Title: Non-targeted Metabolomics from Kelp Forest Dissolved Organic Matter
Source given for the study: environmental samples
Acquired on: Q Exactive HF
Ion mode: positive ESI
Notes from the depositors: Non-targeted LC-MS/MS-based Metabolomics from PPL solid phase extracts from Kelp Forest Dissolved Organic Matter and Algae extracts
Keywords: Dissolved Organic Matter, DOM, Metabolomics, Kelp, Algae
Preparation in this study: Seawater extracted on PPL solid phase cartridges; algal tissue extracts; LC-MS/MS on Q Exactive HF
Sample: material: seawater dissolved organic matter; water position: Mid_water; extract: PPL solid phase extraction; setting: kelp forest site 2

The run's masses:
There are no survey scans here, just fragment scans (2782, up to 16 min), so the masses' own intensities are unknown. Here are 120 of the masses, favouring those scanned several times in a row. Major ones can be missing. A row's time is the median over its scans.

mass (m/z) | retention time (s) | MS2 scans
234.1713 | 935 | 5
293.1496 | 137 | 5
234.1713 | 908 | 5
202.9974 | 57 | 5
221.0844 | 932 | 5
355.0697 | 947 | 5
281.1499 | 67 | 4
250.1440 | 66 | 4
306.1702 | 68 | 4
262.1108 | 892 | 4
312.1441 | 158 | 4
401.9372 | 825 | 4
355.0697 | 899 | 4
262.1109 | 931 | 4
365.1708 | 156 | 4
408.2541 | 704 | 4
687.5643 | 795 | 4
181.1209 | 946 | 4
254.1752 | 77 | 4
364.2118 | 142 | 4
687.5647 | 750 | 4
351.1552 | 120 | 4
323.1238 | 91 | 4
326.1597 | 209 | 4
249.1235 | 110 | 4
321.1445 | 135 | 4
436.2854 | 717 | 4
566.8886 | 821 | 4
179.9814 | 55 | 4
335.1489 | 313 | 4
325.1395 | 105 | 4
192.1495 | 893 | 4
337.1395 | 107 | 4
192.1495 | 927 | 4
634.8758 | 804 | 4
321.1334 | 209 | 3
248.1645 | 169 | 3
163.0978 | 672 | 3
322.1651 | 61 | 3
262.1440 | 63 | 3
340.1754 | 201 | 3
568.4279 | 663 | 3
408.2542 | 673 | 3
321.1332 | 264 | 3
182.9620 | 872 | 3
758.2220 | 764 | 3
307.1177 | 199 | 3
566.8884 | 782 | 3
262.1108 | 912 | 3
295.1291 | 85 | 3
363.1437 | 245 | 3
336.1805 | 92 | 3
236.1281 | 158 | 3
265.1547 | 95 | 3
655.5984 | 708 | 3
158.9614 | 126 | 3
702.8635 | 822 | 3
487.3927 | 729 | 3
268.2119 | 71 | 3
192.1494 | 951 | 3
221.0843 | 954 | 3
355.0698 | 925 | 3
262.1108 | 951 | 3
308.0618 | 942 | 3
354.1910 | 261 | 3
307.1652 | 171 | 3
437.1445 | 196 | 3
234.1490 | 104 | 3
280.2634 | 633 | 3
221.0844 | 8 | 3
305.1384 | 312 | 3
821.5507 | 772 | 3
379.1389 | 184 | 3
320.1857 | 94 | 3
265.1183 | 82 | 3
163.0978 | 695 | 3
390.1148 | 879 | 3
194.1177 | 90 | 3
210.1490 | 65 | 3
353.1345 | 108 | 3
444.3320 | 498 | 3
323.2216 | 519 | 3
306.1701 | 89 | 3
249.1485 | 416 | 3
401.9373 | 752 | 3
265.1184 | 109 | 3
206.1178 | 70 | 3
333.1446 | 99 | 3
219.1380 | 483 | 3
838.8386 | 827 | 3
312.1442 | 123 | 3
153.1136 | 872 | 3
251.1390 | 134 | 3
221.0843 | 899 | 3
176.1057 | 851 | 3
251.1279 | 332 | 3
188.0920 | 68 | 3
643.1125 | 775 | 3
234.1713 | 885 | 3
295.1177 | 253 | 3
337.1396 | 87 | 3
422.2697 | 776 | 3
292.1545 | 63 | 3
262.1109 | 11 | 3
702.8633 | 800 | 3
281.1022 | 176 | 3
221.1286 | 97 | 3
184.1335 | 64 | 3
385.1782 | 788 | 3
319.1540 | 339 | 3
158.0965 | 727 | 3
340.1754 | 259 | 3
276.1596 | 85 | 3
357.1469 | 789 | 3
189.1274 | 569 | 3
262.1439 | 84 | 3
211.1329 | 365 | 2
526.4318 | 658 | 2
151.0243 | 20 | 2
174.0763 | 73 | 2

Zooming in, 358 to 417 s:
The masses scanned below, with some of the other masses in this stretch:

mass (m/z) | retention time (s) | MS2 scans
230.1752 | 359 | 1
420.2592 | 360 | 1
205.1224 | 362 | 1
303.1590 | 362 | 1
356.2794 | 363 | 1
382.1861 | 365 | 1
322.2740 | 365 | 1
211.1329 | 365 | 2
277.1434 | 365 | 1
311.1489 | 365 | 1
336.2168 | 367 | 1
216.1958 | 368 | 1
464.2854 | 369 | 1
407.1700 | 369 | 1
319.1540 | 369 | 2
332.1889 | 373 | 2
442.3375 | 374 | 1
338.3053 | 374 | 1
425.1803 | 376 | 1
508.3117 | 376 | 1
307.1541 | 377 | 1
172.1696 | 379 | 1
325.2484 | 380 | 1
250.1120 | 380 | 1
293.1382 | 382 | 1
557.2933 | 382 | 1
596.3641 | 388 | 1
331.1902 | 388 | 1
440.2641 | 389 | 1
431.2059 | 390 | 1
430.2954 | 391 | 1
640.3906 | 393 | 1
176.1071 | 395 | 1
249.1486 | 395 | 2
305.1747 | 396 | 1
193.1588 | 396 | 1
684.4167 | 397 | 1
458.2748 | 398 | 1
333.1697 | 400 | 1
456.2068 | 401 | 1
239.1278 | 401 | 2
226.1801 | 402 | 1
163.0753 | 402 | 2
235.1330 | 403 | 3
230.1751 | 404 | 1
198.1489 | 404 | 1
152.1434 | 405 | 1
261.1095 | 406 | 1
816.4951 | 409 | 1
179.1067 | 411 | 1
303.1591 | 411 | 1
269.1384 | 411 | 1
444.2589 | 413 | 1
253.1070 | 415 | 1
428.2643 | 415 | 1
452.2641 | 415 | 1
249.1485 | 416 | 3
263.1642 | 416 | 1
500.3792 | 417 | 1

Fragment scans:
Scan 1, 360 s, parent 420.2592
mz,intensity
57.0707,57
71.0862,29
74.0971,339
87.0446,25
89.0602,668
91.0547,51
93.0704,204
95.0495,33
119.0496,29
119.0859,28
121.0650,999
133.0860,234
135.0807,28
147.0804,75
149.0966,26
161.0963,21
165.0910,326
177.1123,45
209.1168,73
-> Ion formula C20H38NO8+; adduct and structure open. (p = 0.99). Class: Phenol ethers.
Fragment ions:
m/z 177.1123 C8H17O4+
m/z 165.0910 C10H13O2+
m/z 147.0804 C10H11O+
m/z 133.0860 C6H13O3+
m/z 121.0650 C8H9O+
m/z 93.0704 C7H9+
m/z 91.0547 C7H7+
m/z 89.0602 C4H9O2+
m/z 57.0707 C4H9+

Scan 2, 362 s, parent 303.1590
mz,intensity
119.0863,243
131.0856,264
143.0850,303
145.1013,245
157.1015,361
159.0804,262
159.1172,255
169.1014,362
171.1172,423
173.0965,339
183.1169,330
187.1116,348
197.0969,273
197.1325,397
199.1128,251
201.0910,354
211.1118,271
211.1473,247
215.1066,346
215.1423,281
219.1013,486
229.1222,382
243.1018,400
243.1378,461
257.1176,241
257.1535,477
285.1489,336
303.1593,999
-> Ion formula C18H23O4+; adduct and structure open. (p = 0.99).
Fragment ions:
m/z 303.1593 C18H23O4+ precursor
m/z 285.1489 C18H21O3+ loss of H2O
m/z 257.1535 C17H21O2+ loss of CH2O2
m/z 257.1176 C16H17O3+ loss of C2H6O
m/z 243.1378 C16H19O2+ loss of C2H4O2
m/z 243.1018 C15H15O3+ loss of C3H8O
m/z 229.1222 C15H17O2+ loss of C3H6O2
m/z 219.1013 C13H15O3+ loss of C5H8O
m/z 215.1066 C14H15O2+ loss of C4H8O2
m/z 211.1118 C15H15O+ loss of C3H8O3
m/z 201.0910 C13H13O2+ loss of C5H10O2
m/z 199.1128 C14H15O+ loss of C4H8O3
m/z 197.1325 C15H17+ loss of C3H6O4
m/z 197.0969 C14H13O+ loss of C4H10O3
m/z 187.1116 C13H15O+ loss of C5H8O3
m/z 183.1169 C14H15+ loss of C4H8O4
m/z 173.0965 C12H13O+ loss of C6H10O3
m/z 171.1172 C13H15+ loss of C5H8O4
m/z 169.1014 C13H13+ loss of C5H10O4
m/z 159.1172 C12H15+ loss of C6H8O4
m/z 159.0804 C11H11O+ loss of C7H12O3
m/z 157.1015 C12H13+ loss of C6H10O4
m/z 145.1013 C11H13+ loss of C7H10O4
m/z 143.0850 C11H11+ loss of C7H12O4
m/z 131.0856 C10H11+ loss of C8H12O4
m/z 119.0863 C9H11+ loss of C9H12O4

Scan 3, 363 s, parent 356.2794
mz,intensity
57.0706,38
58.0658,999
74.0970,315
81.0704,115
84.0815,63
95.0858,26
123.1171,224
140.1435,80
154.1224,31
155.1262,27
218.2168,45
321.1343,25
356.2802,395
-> C20H38NO4+; most likely C20H37NO4 as [M+H]+. No structure assigned. (p = 0.96). Class: Fatty Acyls.
Fragment ions:
m/z 356.2802 C20H38NO4+ precursor
m/z 140.1435 C9H18N+
m/z 123.1171 C9H15+
m/z 84.0815 C5H10N+
m/z 81.0704 C6H9+
m/z 74.0970 C4H12N+
m/z 58.0658 C3H8N+
Chance of each structure for C20H37NO4 [M+H]+:
COC(=O)CCCCCCCCC(=O)OC1CC(C)(C)NC(C)(C)C1 (in silico) (11%)
CCC(C)(CC(C)(C)C(=O)OC)C(=O)OC1CC(C)(C)NC(C)(C)C1 (3%)
none of these (86%)

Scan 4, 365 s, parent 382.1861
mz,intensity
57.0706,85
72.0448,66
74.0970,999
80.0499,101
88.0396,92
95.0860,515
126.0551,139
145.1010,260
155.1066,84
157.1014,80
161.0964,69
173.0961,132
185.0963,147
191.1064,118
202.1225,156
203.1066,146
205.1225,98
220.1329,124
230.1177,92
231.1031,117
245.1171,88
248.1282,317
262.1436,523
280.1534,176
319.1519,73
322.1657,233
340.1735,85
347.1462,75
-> Ion formula C19H28NO7+; adduct and structure open. (p = 0.93).
Fragment ions:
m/z 322.1657 C17H24NO5+ loss of C2H4O2
m/z 262.1436 C15H20NO3+ loss of C4H8O4
m/z 248.1282 C14H18NO3+ loss of C5H10O4
m/z 245.1171 C15H17O3+ loss of C4H11NO4
m/z 231.1031 C14H15O3+ loss of C5H13NO4
m/z 230.1177 C14H16NO2+ loss of C5H12O5
m/z 220.1329 C13H18NO2+ loss of C6H10O5
m/z 205.1225 C13H17O2+ loss of C6H11NO5
m/z 203.1066 C13H15O2+ loss of C6H13NO5
m/z 202.1225 C13H16NO+ loss of C6H12O6
m/z 191.1064 C12H15O2+ loss of C7H13NO5
m/z 185.0963 C13H13O+ loss of C6H15NO6
m/z 173.0961 C12H13O+
m/z 161.0964 C11H13O+
m/z 157.1014 C12H13+
m/z 155.1066 C9H15O2+
m/z 145.1010 C11H13+
m/z 126.0551 C6H8NO2+
m/z 95.0860 C7H11+
m/z 88.0396 C3H6NO2+
m/z 80.0499 C5H6N+
m/z 74.0970 C4H12N+
m/z 72.0448 C3H6NO+
m/z 57.0706 C4H9+

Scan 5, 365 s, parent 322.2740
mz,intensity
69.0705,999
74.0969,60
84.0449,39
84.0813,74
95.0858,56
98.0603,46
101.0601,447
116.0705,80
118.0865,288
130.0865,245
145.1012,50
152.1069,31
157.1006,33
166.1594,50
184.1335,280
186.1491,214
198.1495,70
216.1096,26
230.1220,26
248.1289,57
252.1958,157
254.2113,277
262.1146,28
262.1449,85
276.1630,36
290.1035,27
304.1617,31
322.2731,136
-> Ion formula C20H36NO2+; adduct and structure open. (p = 0.99).
Fragment ions:
m/z 322.2731 C20H36NO2+ precursor
m/z 254.2113 C15H28NO2+ loss of C5H8
m/z 252.1958 C15H26NO2+ loss of C5H10
m/z 198.1495 C11H20NO2+ loss of C9H16
m/z 186.1491 C10H20NO2+ loss of C10H16
m/z 184.1335 C10H18NO2+ loss of C10H18
m/z 166.1594 C11H20N+ loss of C9H16O2
m/z 145.1012 C11H13+
m/z 130.0865 C6H12NO2+ loss of C14H24
m/z 118.0865 C5H12NO2+
m/z 116.0705 C5H10NO2+
m/z 101.0601 C5H9O2+
m/z 98.0603 C5H8NO+
m/z 95.0858 C7H11+
m/z 84.0813 C5H10N+
m/z 74.0969 C4H12N+
m/z 69.0705 C5H9+

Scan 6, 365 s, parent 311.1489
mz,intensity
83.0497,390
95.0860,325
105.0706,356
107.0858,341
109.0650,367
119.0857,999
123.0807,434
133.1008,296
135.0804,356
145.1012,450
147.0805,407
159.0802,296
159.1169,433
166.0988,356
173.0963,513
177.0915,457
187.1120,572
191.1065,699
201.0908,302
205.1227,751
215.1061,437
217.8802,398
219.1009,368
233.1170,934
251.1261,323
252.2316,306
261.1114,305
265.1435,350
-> C16H23O6+; most likely C16H22O6 as [M+H]+. No structure assigned. (p = 0.93).
Fragment ions:
m/z 265.1435 C15H21O4+ loss of CH2O2
m/z 233.1170 C14H17O3+ loss of C2H6O3
m/z 205.1227 C13H17O2+ loss of C3H6O4
m/z 201.0908 C13H13O2+
m/z 191.1065 C12H15O2+ loss of C4H8O4
m/z 187.1120 C13H15O+ loss of C3H8O5
m/z 177.0915 C11H13O2+ loss of C5H10O4
m/z 173.0963 C12H13O+ loss of C4H10O5
m/z 166.0988 C10H14O2+•
m/z 159.1169 C12H15+ loss of C4H8O6
m/z 159.0802 C11H11O+ loss of C5H12O5
m/z 147.0805 C10H11O+ loss of C6H12O5
m/z 145.1012 C11H13+ loss of C5H10O6
m/z 135.0804 C9H11O+ loss of C7H12O5
m/z 133.1008 C10H13+ loss of C6H10O6
m/z 123.0807 C8H11O+ loss of C8H12O5
m/z 119.0857 C9H11+ loss of C7H12O6
m/z 109.0650 C7H9O+
m/z 107.0858 C8H11+
m/z 105.0706 C8H9+
m/z 95.0860 C7H11+
m/z 83.0497 C5H7O+

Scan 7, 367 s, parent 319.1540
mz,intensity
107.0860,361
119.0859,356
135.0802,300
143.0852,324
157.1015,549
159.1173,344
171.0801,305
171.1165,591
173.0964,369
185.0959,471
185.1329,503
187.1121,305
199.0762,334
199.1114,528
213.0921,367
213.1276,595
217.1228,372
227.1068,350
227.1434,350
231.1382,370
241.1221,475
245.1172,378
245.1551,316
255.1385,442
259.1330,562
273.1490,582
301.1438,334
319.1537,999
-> Ion formula C18H23O5+; adduct and structure open. (p = 1.00).
Fragment ions:
m/z 319.1537 C18H23O5+ precursor
m/z 301.1438 C18H21O4+ loss of H2O
m/z 273.1490 C17H21O3+ loss of CH2O2
m/z 259.1330 C16H19O3+ loss of C2H4O2
m/z 255.1385 C17H19O2+ loss of CH2O2 + H2O
m/z 245.1551 C16H21O2+ loss of C2H2O3
m/z 245.1172 C15H17O3+ loss of C3H6O2
m/z 241.1221 C16H17O2+ loss of C2H6O3
m/z 231.1382 C15H19O2+ loss of C3H4O3
m/z 227.1434 C16H19O+ loss of C2H4O4
m/z 227.1068 C15H15O2+ loss of C3H8O3
m/z 217.1228 C14H17O2+ loss of C4H6O3
m/z 213.1276 C15H17O+ loss of C3H6O4
m/z 213.0921 C14H13O2+ loss of C4H10O3
m/z 199.1114 C14H15O+ loss of C4H8O4
m/z 199.0762 C13H11O2+ loss of C5H12O3
m/z 187.1121 C13H15O+ loss of C5H8O4
m/z 185.1329 C14H17+ loss of C4H6O5
m/z 185.0959 C13H13O+ loss of C5H10O4
m/z 173.0964 C12H13O+ loss of C6H10O4
m/z 171.1165 C13H15+ loss of C5H8O5
m/z 171.0801 C12H11O+ loss of C6H12O4
m/z 159.1173 C12H15+ loss of C6H8O5
m/z 157.1015 C12H13+ loss of C6H10O5
m/z 143.0852 C11H11+ loss of C7H12O5
m/z 135.0802 C9H11O+ loss of C9H12O4
m/z 119.0859 C9H11+
m/z 107.0860 C8H11+

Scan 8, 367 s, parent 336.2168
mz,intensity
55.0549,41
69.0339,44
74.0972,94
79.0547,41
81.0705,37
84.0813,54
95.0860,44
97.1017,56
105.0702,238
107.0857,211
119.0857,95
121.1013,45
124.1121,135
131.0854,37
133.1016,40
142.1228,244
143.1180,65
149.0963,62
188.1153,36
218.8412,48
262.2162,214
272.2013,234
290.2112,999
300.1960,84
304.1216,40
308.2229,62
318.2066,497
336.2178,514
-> Ion formula C19H30NO4+; adduct and structure open. (p = 1.00).
Fragment ions:
m/z 336.2178 C19H30NO4+ precursor
m/z 318.2066 C19H28NO3+ loss of H2O
m/z 308.2229 C18H30NO3+ loss of CO
m/z 300.1960 C19H26NO2+ loss of 2 H2O
m/z 272.2013 C18H26NO+ loss of CH2O2 + H2O
m/z 149.0963 C10H13O+ loss of C9H17NO3
m/z 142.1228 C8H16NO+ loss of C11H14O3
m/z 133.1016 C10H13+
m/z 124.1121 C8H14N+
m/z 121.1013 C9H13+
m/z 119.0857 C9H11+
m/z 107.0857 C8H11+
m/z 105.0702 C8H9+
m/z 97.1017 C7H13+
m/z 95.0860 C7H11+
m/z 84.0813 C5H10N+
m/z 79.0547 C6H7+
m/z 74.0972 C4H12N+
m/z 69.0339 C4H5O+
m/z 55.0549 C4H7+

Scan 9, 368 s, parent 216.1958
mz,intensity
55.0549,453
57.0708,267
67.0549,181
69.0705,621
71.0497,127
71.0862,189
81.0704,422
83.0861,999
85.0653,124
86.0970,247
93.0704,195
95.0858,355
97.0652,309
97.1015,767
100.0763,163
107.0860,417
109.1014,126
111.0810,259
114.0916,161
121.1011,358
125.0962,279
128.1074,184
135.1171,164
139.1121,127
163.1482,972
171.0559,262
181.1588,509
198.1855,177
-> Ion formula C12H26NO2+; adduct and structure open. (p = 1.00). Class: Fatty Acyls.
Fragment ions:
m/z 198.1855 C12H24NO+ loss of H2O
m/z 181.1588 C12H21O+ loss of H2O + NH3
m/z 163.1482 C12H19+ loss of 2 H2O + NH3
m/z 139.1121 C9H15O+
m/z 135.1171 C10H15+
m/z 128.1074 C7H14NO+ loss of C5H12O
m/z 121.1011 C9H13+
m/z 114.0916 C6H12NO+ loss of C6H14O
m/z 111.0810 C7H11O+
m/z 109.1014 C8H13+
m/z 107.0860 C8H11+
m/z 100.0763 C5H10NO+ loss of C7H16O
m/z 97.1015 C7H13+ loss of C5H13NO2
m/z 97.0652 C6H9O+
m/z 95.0858 C7H11+
m/z 93.0704 C7H9+
m/z 86.0970 C5H12N+ loss of C7H14O2
m/z 85.0653 C5H9O+ loss of C7H17NO
m/z 83.0861 C6H11+ loss of C6H15NO2
m/z 81.0704 C6H9+
m/z 71.0862 C5H11+ loss of C7H15NO2
m/z 71.0497 C4H7O+ loss of C8H19NO
m/z 69.0705 C5H9+ loss of C7H17NO2
m/z 67.0549 C5H7+
m/z 57.0708 C4H9+ loss of C8H17NO2
m/z 55.0549 C4H7+ loss of C8H19NO2

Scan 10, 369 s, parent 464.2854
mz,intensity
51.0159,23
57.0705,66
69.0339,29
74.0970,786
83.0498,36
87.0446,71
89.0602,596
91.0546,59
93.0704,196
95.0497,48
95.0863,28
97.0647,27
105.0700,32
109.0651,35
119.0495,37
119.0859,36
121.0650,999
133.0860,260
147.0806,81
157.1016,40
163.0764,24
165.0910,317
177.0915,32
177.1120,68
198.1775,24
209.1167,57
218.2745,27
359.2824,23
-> Ion formula C22H42NO9+; adduct and structure open. (p = 0.92). Class: Phenol ethers.
Fragment ions:
m/z 177.1120 C8H17O4+
m/z 165.0910 C10H13O2+
m/z 157.1016 C12H13+
m/z 147.0806 C10H11O+
m/z 133.0860 C6H13O3+
m/z 121.0650 C8H9O+
m/z 95.0497 C6H7O+
m/z 93.0704 C7H9+
m/z 91.0546 C7H7+
m/z 89.0602 C4H9O2+
m/z 87.0446 C4H7O2+
m/z 57.0705 C4H9+

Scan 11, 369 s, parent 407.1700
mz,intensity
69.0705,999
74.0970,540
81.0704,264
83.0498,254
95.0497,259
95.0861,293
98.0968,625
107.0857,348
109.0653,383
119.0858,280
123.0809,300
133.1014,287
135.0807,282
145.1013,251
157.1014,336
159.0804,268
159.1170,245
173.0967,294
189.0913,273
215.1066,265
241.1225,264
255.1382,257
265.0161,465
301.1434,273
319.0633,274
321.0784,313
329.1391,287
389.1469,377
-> C21H27O8+; most likely C21H26O8 as [M+H]+. No structure assigned. (p = 0.84).
Fragment ions:
m/z 329.1391 C19H21O5+ loss of C2H6O3
m/z 301.1434 C18H21O4+ loss of C3H6O4
m/z 255.1382 C17H19O2+ loss of C4H8O6
m/z 241.1225 C16H17O2+ loss of C5H10O6
m/z 215.1066 C14H15O2+ loss of C7H12O6
m/z 189.0913 C12H13O2+
m/z 173.0967 C12H13O+
m/z 159.1170 C12H15+
m/z 159.0804 C11H11O+
m/z 157.1014 C12H13+
m/z 145.1013 C11H13+
m/z 135.0807 C9H11O+
m/z 133.1014 C10H13+
m/z 123.0809 C8H11O+
m/z 119.0858 C9H11+
m/z 109.0653 C7H9O+
m/z 107.0857 C8H11+
m/z 95.0861 C7H11+
m/z 95.0497 C6H7O+
m/z 83.0498 C5H7O+
m/z 81.0704 C6H9+
m/z 69.0705 C5H9+

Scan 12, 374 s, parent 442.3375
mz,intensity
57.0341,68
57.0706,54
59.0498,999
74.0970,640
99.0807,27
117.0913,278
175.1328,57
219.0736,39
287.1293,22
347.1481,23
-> Ion formula C21H48NO8+; adduct and structure open. (p = 0.93). Class: Organooxygen compounds.
Fragment ions:
m/z 175.1328 C9H19O3+
m/z 117.0913 C6H13O2+
m/z 59.0498 C3H7O+
m/z 57.0706 C4H9+
m/z 57.0341 C3H5O+

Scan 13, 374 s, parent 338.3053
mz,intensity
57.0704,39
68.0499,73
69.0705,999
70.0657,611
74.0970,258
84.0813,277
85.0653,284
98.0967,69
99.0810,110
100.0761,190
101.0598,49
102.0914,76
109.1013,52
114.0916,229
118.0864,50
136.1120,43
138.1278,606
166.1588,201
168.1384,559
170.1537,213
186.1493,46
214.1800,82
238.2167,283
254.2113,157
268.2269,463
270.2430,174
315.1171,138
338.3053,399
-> Ion formula C21H40NO2+; adduct and structure open. (p = 0.92).
Fragment ions:
m/z 338.3053 C21H40NO2+ precursor
m/z 270.2430 C16H32NO2+ loss of C5H8
m/z 268.2269 C16H30NO2+ loss of C5H10
m/z 254.2113 C15H28NO2+ loss of C6H12
m/z 238.2167 C15H28NO+ loss of C6H12O
m/z 214.1800 C12H24NO2+ loss of C9H16
m/z 186.1493 C10H20NO2+ loss of C11H20
m/z 170.1537 C10H20NO+ loss of C11H20O
m/z 168.1384 C10H18NO+ loss of C11H22O
m/z 166.1588 C11H20N+ loss of C10H20O2
m/z 138.1278 C9H16N+
m/z 136.1120 C9H14N+
m/z 118.0864 C5H12NO2+
m/z 114.0916 C6H12NO+
m/z 109.1013 C8H13+
m/z 102.0914 C5H12NO+
m/z 101.0598 C5H9O2+
m/z 100.0761 C5H10NO+
m/z 99.0810 C6H11O+
m/z 98.0967 C6H12N+
m/z 85.0653 C5H9O+
m/z 84.0813 C5H10N+
m/z 74.0970 C4H12N+
m/z 70.0657 C4H8N+
m/z 69.0705 C5H9+
m/z 68.0499 C4H6N+

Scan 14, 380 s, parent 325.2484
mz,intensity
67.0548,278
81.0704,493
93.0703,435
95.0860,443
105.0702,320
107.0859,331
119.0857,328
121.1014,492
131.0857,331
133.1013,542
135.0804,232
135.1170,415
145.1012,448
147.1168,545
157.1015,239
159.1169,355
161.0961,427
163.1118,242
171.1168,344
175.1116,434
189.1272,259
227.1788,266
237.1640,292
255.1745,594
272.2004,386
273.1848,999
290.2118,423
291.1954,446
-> C18H33N2O3+; most likely C18H32N2O3 as [M+H]+. No structure assigned. A better scan would help confirm this. (p = 0.73).
Fragment ions:
m/z 290.2118 C18H28NO2+ loss of H2O + NH3
m/z 175.1116 C12H15O+
m/z 171.1168 C13H15+
m/z 163.1118 C11H15O+ loss of C7H18N2O2
m/z 161.0961 C11H13O+
m/z 159.1169 C12H15+
m/z 157.1015 C12H13+
m/z 147.1168 C11H15+ loss of C7H18N2O3
m/z 145.1012 C11H13+
m/z 135.1170 C10H15+ loss of C8H18N2O3
m/z 135.0804 C9H11O+ loss of C9H22N2O2
m/z 133.1013 C10H13+ loss of C8H20N2O3
m/z 131.0857 C10H11+
m/z 121.1014 C9H13+
m/z 119.0857 C9H11+
m/z 107.0859 C8H11+
m/z 105.0702 C8H9+
m/z 95.0860 C7H11+
m/z 93.0703 C7H9+
m/z 81.0704 C6H9+
m/z 67.0548 C5H7+

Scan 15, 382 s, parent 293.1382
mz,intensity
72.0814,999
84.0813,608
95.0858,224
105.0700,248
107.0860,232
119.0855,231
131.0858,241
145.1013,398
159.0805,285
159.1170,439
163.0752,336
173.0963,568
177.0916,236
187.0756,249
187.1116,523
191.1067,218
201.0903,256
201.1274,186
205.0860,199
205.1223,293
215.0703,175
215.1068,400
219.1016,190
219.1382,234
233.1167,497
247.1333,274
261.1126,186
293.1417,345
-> Precursor loses CH2O2 to 247.1333, C2H4O2 to 233.1167, C2H2O3 to 219.1382, C6H10O5 to 131.0858. Low-mass fragments fit 173.0963 C12H13O+, 159.1170 C12H15+, 159.0805 C11H11O+, 145.1013 C11H13+, 131.0858 C10H11+, 119.0855 C9H11+, 107.0860 C8H11+, 105.0700 C8H9+, 95.0858 C7H11+, 84.0813 C5H10N+, 72.0814 C4H10N+. Formula: undetermined. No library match.

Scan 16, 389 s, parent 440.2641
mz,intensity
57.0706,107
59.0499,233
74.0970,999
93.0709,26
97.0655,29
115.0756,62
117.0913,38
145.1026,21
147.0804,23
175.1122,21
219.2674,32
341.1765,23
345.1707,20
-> Tentative formulas, best first: C23H38NO7+ 0.62. Assuming C23H38NO7+: assigned product ions: 115.0756 C6H11O2+, 59.0499 C3H7O+, 57.0706 C4H9+. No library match.

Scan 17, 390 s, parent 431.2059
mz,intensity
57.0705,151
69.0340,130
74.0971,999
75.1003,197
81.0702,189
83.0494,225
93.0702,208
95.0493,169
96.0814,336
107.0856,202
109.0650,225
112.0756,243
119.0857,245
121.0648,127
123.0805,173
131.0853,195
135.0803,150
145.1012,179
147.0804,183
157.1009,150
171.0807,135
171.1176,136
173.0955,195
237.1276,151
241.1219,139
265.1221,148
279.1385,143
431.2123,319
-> Low-mass fragments fit 171.1176 C13H15+, 145.1012 C11H13+, 123.0805 C8H11O+, 121.0648 C8H9O+, 119.0857 C9H11+, 112.0756 C6H10NO+, 109.0650 C7H9O+, 107.0856 C8H11+, 96.0814 C6H10N+, 95.0493 C6H7O+, 93.0702 C7H9+, 83.0494 C5H7O+, 81.0702 C6H9+, 74.0971 C4H12N+, 69.0340 C4H5O+, 57.0705 C4H9+. Formula: undetermined. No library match.

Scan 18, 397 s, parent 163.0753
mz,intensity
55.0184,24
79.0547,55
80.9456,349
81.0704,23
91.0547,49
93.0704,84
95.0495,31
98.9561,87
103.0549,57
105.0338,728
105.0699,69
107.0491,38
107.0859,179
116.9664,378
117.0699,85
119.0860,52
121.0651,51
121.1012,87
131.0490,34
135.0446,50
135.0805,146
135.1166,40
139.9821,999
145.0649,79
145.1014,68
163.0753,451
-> Ion formula C10H11O2+; adduct and structure open.

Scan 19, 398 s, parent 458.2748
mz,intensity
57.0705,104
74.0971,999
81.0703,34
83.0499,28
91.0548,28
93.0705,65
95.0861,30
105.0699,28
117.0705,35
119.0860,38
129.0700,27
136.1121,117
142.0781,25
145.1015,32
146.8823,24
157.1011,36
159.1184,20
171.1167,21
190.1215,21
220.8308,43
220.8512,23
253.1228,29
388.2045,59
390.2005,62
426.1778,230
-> Tentative formulas, best first: C23H40NO8+ 0.55. Assuming C23H40NO8+: fragment formulas: 93.0705 C7H9+, 57.0705 C4H9+. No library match.

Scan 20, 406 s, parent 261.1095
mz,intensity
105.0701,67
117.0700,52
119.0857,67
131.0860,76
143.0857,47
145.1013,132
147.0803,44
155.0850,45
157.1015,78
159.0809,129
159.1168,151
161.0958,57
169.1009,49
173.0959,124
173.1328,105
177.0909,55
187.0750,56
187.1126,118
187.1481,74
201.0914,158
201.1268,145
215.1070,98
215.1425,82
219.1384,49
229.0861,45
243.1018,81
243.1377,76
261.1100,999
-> C13H18NaO4+; most likely C13H18O4 as [M+Na]+. No structure assigned. A better scan would help confirm this. (p = 0.83).
Fragment ions:
m/z 261.1100 C13H18NaO4+ precursor
m/z 201.0914 C13H13O2+
m/z 187.1126 C13H15O+
m/z 187.0750 C12H11O2+
m/z 177.0909 C11H13O2+ loss of C2H5NaO2
m/z 173.0959 C12H13O+
m/z 169.1009 C13H13+
m/z 161.0958 C11H13O+ loss of C2H5NaO3
m/z 159.1168 C12H15+ loss of CH3NaO4
m/z 159.0809 C11H11O+
m/z 157.1015 C12H13+
m/z 155.0850 C12H11+
m/z 147.0803 C10H11O+ loss of C3H7NaO3
m/z 145.1013 C11H13+ loss of C2H5NaO4
m/z 143.0857 C11H11+
m/z 131.0860 C10H11+ loss of C3H7NaO4
m/z 119.0857 C9H11+ loss of C4H7NaO4
m/z 117.0700 C9H9+ loss of C4H9NaO4
m/z 105.0701 C8H9+ loss of C5H9NaO4

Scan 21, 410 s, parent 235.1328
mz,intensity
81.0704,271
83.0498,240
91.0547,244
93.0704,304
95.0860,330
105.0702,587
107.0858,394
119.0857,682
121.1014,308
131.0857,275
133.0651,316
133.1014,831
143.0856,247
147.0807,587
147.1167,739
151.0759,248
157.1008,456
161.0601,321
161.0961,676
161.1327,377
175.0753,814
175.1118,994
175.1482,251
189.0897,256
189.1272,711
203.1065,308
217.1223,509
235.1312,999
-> Precursor loses H2O to 217.1223, CH2O2 to 189.1272, C2H4O2 to 175.1118, C2H2O3 to 161.1327. Low-mass fragments fit 161.1327 C12H17+, 161.0961 C11H13O+, 151.0759 C9H11O2+, 143.0856 C11H11+, 133.1014 C10H13+, 131.0857 C10H11+, 121.1014 C9H13+, 119.0857 C9H11+, 107.0858 C8H11+, 105.0702 C8H9+, 95.0860 C7H11+, 93.0704 C7H9+, 91.0547 C7H7+, 83.0498 C5H7O+, 81.0704 C6H9+. Formula: undetermined. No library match.

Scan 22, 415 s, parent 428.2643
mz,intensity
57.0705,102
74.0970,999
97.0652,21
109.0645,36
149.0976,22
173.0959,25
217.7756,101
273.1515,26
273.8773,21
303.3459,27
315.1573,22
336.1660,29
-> Low-mass fragments fit 74.0970 C4H12N+, 57.0705 C4H9+. Tentative formulas, best first: C22H38NO7+ 0.58. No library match.

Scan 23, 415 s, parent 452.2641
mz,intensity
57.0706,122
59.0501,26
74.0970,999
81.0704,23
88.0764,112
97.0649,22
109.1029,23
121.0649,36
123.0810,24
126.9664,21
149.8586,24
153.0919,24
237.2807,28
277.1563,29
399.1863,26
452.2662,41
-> Ion formula probably C24H38NO7+. (p = 0.83).
Fragment ions:
m/z 452.2662 C24H38NO7+ precursor
m/z 88.0764 C4H10NO+
m/z 74.0970 C4H12N+
m/z 57.0706 C4H9+

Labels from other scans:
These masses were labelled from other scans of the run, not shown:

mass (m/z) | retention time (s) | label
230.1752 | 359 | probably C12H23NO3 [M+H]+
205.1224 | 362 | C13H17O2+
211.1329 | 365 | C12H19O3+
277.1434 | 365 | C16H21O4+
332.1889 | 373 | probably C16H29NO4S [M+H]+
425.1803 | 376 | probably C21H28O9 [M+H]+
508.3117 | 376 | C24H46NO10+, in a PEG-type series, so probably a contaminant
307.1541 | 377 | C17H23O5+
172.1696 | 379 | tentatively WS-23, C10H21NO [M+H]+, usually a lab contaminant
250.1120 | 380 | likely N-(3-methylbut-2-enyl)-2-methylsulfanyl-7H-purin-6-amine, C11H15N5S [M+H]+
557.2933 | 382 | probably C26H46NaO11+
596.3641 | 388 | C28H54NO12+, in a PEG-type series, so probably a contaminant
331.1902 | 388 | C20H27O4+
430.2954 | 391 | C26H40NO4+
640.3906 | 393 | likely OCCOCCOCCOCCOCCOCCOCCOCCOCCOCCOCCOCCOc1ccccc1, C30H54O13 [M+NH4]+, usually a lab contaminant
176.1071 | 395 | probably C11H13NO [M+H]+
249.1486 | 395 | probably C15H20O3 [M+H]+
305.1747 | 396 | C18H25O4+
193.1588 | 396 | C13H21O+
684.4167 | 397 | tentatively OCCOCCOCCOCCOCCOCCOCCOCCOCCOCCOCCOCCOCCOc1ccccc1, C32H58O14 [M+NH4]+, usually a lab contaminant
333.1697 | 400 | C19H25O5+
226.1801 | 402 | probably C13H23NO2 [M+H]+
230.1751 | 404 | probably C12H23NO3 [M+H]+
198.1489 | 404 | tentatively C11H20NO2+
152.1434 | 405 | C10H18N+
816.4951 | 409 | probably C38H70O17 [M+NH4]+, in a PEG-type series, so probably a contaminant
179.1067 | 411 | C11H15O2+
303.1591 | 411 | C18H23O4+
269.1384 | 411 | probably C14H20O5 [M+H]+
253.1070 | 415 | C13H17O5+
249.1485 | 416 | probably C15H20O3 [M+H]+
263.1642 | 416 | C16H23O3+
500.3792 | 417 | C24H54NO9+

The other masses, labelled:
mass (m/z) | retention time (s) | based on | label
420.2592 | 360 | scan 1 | C20H38NO8+, in a PEG-type series, so probably a contaminant
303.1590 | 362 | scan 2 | C18H23O4+
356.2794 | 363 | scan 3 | probably C20H37NO4 [M+H]+
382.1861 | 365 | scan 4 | C19H28NO7+
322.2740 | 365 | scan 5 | C20H36NO2+
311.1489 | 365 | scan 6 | probably C16H22O6 [M+H]+
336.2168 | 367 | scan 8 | C19H30NO4+
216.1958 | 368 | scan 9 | C12H26NO2+
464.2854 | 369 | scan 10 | C22H42NO9+, in a PEG-type series, so probably a contaminant
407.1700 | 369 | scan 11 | probably C21H26O8 [M+H]+
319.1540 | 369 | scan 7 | C18H23O5+
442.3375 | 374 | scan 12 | C21H48NO8+
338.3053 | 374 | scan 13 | C21H40NO2+
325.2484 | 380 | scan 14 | probably C18H32N2O3 [M+H]+
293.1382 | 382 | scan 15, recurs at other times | unknown (perhaps background, or a peak's tail)
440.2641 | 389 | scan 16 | unknown
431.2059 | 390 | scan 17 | unknown
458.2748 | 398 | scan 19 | unknown
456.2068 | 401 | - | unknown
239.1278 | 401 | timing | probably [M+H]+ of the molecule that gives 261.1095 (C13H18O4)
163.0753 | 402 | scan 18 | probably C10H11O2+
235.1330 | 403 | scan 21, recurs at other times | unknown (perhaps background, or a peak's tail)
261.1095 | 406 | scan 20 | probably C13H18O4 [M+Na]+
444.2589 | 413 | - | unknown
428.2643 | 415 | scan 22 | unknown
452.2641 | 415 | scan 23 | tentatively C24H38NO7+

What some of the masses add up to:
- At 406 s, 2 masses probably come from one molecule, C13H18O4: 261.1095 [M+Na]+ and 239.1278 [M+H]+.